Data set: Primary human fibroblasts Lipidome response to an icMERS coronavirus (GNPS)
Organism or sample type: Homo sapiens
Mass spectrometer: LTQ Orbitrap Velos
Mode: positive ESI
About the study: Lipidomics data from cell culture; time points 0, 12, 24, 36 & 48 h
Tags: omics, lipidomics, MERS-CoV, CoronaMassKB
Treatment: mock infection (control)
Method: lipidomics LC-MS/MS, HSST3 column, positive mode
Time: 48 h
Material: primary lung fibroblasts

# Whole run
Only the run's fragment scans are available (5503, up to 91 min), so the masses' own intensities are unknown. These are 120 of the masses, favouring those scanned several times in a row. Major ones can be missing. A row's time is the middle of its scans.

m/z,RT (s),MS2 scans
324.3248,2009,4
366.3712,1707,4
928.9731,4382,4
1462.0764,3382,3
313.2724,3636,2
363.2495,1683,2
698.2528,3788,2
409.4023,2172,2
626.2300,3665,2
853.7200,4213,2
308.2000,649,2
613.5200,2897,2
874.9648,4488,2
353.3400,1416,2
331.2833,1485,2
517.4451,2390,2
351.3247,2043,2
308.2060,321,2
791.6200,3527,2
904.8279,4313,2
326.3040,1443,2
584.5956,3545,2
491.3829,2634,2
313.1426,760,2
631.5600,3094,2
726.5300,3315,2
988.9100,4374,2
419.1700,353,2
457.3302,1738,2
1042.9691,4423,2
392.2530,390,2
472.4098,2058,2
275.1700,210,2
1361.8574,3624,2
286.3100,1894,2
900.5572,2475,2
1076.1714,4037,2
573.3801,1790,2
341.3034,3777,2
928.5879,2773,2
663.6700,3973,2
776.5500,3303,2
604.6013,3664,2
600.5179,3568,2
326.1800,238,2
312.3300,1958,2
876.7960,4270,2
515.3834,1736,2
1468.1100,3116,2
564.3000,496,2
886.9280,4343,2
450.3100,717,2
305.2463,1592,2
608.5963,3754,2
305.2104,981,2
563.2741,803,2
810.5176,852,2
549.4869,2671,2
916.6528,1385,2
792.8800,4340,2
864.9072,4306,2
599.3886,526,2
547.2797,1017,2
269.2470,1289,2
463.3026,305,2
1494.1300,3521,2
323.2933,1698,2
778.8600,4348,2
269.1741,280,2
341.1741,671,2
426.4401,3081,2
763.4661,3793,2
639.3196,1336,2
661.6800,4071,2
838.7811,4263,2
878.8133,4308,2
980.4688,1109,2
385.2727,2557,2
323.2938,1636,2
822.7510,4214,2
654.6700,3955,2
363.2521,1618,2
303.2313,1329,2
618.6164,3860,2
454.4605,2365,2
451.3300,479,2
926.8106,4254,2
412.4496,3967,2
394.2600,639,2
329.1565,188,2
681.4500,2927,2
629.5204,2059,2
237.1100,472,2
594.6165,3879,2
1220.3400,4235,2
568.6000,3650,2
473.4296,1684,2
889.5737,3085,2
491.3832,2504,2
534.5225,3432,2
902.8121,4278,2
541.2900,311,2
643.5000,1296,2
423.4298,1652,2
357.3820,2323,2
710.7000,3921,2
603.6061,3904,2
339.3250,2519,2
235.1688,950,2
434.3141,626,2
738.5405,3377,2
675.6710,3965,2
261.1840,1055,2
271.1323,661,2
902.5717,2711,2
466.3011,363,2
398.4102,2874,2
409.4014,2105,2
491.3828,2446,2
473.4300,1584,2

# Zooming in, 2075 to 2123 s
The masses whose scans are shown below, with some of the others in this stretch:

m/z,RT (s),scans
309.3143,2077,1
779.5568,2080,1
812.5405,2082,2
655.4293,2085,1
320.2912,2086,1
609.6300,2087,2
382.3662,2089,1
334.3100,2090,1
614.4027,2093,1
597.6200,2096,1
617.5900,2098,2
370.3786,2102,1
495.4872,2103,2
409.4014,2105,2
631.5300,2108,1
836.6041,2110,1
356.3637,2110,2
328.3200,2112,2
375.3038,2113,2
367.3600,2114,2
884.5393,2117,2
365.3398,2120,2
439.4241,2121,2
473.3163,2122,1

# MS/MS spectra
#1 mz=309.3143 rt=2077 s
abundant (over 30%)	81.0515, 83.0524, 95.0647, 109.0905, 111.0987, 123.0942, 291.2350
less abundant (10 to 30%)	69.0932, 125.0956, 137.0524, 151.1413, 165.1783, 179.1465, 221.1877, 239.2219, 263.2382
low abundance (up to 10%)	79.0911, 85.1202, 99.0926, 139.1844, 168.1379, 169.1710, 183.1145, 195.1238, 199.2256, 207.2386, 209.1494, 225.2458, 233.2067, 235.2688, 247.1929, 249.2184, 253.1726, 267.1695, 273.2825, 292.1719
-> The ion is C21H41O+. A better scan would help confirm this. Some main peaks are unassigned, so the spectrum may be mixed.

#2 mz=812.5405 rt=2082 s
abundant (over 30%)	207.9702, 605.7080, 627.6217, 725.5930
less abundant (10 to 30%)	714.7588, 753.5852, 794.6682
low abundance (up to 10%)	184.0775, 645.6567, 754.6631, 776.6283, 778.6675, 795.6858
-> Best ion formula, uncertain: C44H79NO10P+. Some main peaks are unassigned, so the spectrum may be mixed.

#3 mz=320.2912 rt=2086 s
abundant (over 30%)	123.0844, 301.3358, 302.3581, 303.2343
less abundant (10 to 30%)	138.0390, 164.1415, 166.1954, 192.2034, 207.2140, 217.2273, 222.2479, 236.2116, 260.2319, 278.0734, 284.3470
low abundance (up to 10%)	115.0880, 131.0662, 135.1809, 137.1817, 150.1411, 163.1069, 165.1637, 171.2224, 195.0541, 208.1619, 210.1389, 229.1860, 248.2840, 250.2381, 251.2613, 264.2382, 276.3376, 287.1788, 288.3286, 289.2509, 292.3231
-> Fragments with one fitting formula: 163.1069 C6H15N2O3+.

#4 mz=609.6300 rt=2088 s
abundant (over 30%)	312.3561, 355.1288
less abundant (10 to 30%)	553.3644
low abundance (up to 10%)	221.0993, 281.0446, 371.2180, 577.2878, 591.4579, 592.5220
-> Likely siloxane background ion. A better scan would help confirm this. (p = 0.93)

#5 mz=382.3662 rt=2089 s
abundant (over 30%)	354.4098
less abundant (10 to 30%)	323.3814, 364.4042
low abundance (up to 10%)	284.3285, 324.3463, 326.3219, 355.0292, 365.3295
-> The ion is C24H48NO2+. A better scan would help confirm this. Some main peaks are unassigned, so the spectrum may be mixed.

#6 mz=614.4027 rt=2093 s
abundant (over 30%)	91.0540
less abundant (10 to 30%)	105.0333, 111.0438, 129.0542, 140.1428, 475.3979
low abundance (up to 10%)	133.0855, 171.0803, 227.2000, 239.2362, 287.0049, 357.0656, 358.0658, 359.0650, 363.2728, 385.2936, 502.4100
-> Ion C36H56NO7+, likely [M+NH4]+ of C36H52O7; structure open. (p = 0.84).
Annotated peaks: 385.2936 C22H41O5+ | 363.2728 C19H39O6+ | 239.2362 C16H31O+ | 227.2000 C14H27O2+ | 129.0542 C6H9O3+ | 111.0438 C6H7O2+ | 105.0333 C7H5O+ | 91.0540 C7H7+
Structure candidates for C36H52O7 [M+NH4]+, most likely first: CCCCCCCCCCCCCCCC(=O)OCC(O)C1OC(c2ccccc2)OC2COC(c3ccccc3)OC21 0.18 | CC(C)CCCCCCCCCCCCC(=O)OCC(O)C1OC(c2ccccc2)OC2COC(c3ccccc3)OC21 0.10 | not listed 0.72

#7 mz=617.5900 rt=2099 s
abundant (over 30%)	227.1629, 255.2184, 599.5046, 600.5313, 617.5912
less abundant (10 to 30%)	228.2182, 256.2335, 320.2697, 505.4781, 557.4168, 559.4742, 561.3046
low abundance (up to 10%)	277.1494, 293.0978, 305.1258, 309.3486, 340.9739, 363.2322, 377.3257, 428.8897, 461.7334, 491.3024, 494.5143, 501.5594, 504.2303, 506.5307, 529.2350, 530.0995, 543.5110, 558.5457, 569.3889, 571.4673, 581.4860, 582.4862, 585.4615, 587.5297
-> Best ion formula, uncertain: C38H78N2NaO2+. This ion alone may not settle the call.

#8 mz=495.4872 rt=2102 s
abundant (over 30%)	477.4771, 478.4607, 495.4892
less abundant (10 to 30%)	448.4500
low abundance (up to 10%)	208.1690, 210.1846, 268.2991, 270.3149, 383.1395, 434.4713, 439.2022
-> Ion C31H63N2O2+, likely [M+H]+ of C31H62N2O2; structure open. (p = 0.91).
Annotated peaks: 495.4892 C31H63N2O2+ precursor | 478.4607 C31H60NO2+ | 477.4771 C31H61N2O+ | 448.4500 C30H58NO+ | 434.4713 C30H60N+ | 270.3149 C18H40N+ | 268.2991 C18H38N+ | 210.1846 C13H24NO+ | 208.1690 C13H22NO+

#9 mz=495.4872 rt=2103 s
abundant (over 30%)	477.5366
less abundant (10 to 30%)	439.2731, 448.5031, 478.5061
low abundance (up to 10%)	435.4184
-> The ion is C31H63N2O2+. A better scan would help confirm this. Some main peaks are unassigned, so the spectrum may be mixed.

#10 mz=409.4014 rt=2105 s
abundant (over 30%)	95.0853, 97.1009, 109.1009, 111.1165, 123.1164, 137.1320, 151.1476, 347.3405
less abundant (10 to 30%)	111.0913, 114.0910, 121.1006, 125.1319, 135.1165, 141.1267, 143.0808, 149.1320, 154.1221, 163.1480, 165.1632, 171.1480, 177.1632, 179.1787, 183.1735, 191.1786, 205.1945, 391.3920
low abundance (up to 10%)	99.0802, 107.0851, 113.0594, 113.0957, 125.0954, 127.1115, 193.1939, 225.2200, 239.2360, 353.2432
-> Ion C27H53O2+, likely [M+H]+ of C27H52O2; structure open. (p = 0.93).
Annotated peaks: 391.3920 C27H51O+ | 239.2360 C16H31O+ | 225.2200 C15H29O+ | 205.1945 C15H25+ | 193.1939 C14H25+ | 191.1786 C14H23+ | 183.1735 C12H23O+ | 179.1787 C13H23+ | 177.1632 C13H21+ | 165.1632 C12H21+ | 163.1480 C12H19+ | 151.1476 C11H19+ | 149.1320 C11H17+ | 141.1267 C9H17O+ | 137.1320 C10H17+ | 135.1165 C10H15+ | 127.1115 C8H15O+ | 125.1319 C9H17+ | 125.0954 C8H13O+ | 123.1164 C9H15+ | 121.1006 C9H13+ | 113.0957 C7H13O+ | 113.0594 C6H9O2+ | 111.1165 C8H15+ | 109.1009 C8H13+ | 107.0851 C8H11+ | 99.0802 C6H11O+ | 97.1009 C7H13+ | 95.0853 C7H11+

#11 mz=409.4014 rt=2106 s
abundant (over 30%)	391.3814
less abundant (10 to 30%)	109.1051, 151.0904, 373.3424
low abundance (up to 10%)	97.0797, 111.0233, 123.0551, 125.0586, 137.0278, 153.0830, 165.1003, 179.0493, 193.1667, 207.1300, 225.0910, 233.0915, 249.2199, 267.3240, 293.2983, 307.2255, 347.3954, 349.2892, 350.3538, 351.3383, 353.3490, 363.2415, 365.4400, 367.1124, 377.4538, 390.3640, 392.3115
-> The ion is C27H53O2+. A better scan would help confirm this. Some main peaks are unassigned, so the spectrum may be mixed.

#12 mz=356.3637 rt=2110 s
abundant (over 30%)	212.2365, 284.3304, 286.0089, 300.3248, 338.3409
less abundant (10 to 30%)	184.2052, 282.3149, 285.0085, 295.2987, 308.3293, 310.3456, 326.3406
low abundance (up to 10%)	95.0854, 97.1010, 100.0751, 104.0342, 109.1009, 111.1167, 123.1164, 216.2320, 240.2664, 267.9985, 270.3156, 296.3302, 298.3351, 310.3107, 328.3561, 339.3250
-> Fragments with one fitting formula: 104.0342 C3H6NO3+, 97.1010 C7H13+, 95.0854 C7H11+.

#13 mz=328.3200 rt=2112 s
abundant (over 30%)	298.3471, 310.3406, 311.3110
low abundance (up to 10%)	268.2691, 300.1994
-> Best ion formula, uncertain: C20H42NO2+. Some main peaks are unassigned, so the spectrum may be mixed.

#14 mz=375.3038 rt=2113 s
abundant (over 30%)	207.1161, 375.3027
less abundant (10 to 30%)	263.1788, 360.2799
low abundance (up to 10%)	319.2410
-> Best ion formula, uncertain: C28H39+. (p = 0.75).
Annotated peaks: 375.3027 C28H39+ precursor | 360.2799 C27H36+• | 319.2410 C24H31+ | 263.1788 C20H23+ | 207.1161 C16H15+

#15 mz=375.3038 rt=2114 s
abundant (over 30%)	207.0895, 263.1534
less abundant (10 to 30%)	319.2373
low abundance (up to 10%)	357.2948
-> Best ion formula, uncertain: C28H39+. A better scan would help confirm this. Some main peaks are unassigned, so the spectrum may be mixed.

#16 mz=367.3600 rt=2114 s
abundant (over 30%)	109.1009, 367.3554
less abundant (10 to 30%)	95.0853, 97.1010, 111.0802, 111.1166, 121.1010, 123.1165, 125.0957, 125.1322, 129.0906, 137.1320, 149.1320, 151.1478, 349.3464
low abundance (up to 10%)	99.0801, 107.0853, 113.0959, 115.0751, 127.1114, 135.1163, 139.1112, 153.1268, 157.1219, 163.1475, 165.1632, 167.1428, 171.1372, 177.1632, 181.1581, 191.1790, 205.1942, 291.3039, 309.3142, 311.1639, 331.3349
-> Fragments with one fitting formula: 165.1632 C12H21+, 163.1475 C12H19+, 151.1478 C11H19+, 149.1320 C11H17+, 137.1320 C10H17+, 135.1163 C10H15+, 125.1322 C9H17+, 123.1165 C9H15+, 121.1010 C9H13+, 113.0959 C7H13O+, 111.1166 C8H15+, 109.1009 C8H13+, 107.0853 C8H11+, 97.1010 C7H13+, 95.0853 C7H11+.

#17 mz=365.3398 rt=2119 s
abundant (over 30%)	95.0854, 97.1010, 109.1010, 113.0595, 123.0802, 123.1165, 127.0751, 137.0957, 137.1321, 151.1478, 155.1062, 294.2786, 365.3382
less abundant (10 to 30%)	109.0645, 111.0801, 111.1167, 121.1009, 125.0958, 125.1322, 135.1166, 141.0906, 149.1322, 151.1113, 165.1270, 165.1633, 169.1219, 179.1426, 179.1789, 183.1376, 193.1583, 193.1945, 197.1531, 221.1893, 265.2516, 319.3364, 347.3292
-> The ion is C24H45O2+. (p = 0.96).
Annotated peaks: 365.3382 C24H45O2+ precursor | 347.3292 C24H43O+ | 319.3364 C23H43+ | 265.2516 C18H33O+ | 221.1893 C15H25O+ | 197.1531 C12H21O2+ | 193.1945 C14H25+ | 193.1583 C13H21O+ | 183.1376 C11H19O2+ | 179.1789 C13H23+ | 179.1426 C12H19O+ | 169.1219 C10H17O2+ | 165.1633 C12H21+ | 165.1270 C11H17O+ | 155.1062 C9H15O2+ | 151.1478 C11H19+ | 151.1113 C10H15O+ | 149.1322 C11H17+ | 141.0906 C8H13O2+ | 137.1321 C10H17+ | 137.0957 C9H13O+ | 135.1166 C10H15+ | 127.0751 C7H11O2+ | 125.1322 C9H17+ | 125.0958 C8H13O+ | 123.1165 C9H15+ | 123.0802 C8H11O+ | 121.1009 C9H13+ | 113.0595 C6H9O2+ | 111.1167 C8H15+ | 111.0801 C7H11O+ | 109.1010 C8H13+ | 109.0645 C7H9O+ | 97.1010 C7H13+ | 95.0854 C7H11+

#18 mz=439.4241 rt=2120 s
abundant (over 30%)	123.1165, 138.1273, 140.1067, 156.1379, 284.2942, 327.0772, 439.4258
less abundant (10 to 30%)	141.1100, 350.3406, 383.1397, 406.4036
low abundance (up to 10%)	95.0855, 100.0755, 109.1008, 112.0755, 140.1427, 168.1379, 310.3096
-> Ion C27H55N2O2+, likely [M+H]+ of C27H54N2O2; structure open. (p = 0.94).
Annotated peaks: 439.4258 C27H55N2O2+ precursor | 350.3406 C23H44NO+ | 310.3096 C20H40NO+ | 284.2942 C18H38NO+ | 156.1379 C9H18NO+ | 140.1067 C8H14NO+ | 138.1273 C9H16N+ | 123.1165 C9H15+ | 112.0755 C6H10NO+ | 109.1008 C8H13+ | 100.0755 C5H10NO+ | 95.0855 C7H11+
Structure candidates for C27H54N2O2 [M+H]+, most likely first: CCCCCCCCCCCCCCCCCC(=O)NC1CC(C)(C)N(O)C(C)(C)C1 0.61 | not listed 0.39

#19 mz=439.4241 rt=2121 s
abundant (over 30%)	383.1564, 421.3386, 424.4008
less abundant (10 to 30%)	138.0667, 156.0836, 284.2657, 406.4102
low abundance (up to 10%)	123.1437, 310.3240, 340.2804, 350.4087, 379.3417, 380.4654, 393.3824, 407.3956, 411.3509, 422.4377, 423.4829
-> The ion is C27H55N2O2+. A better scan would help confirm this. Some main peaks are unassigned, so the spectrum may be mixed.

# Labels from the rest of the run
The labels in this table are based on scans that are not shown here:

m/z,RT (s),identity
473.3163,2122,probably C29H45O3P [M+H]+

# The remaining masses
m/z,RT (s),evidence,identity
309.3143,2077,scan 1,probably C21H41O+ (the spectrum may be mixed)
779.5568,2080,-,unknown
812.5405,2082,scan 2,tentatively C44H79NO10P+ (the spectrum may be mixed)
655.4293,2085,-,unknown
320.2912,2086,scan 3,unknown
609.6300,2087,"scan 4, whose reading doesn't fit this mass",unknown
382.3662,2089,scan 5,probably C24H48NO2+ (the spectrum may be mixed)
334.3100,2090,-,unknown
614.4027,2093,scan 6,probably C36H52O7 [M+NH4]+
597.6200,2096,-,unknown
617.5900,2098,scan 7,tentatively C38H78N2NaO2+
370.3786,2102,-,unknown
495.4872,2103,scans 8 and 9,probably C31H62N2O2 [M+H]+
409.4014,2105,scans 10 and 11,probably C27H52O2 [M+H]+
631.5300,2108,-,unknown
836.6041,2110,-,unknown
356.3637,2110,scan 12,unknown
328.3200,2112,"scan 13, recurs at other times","tentatively C20H42NO2+ (the spectrum may be mixed) (perhaps background, or a peak's tail)"
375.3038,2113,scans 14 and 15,tentatively C28H39+
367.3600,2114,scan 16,unknown
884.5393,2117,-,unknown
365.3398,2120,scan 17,C24H45O2+
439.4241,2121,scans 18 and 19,probably C27H54N2O2 [M+H]+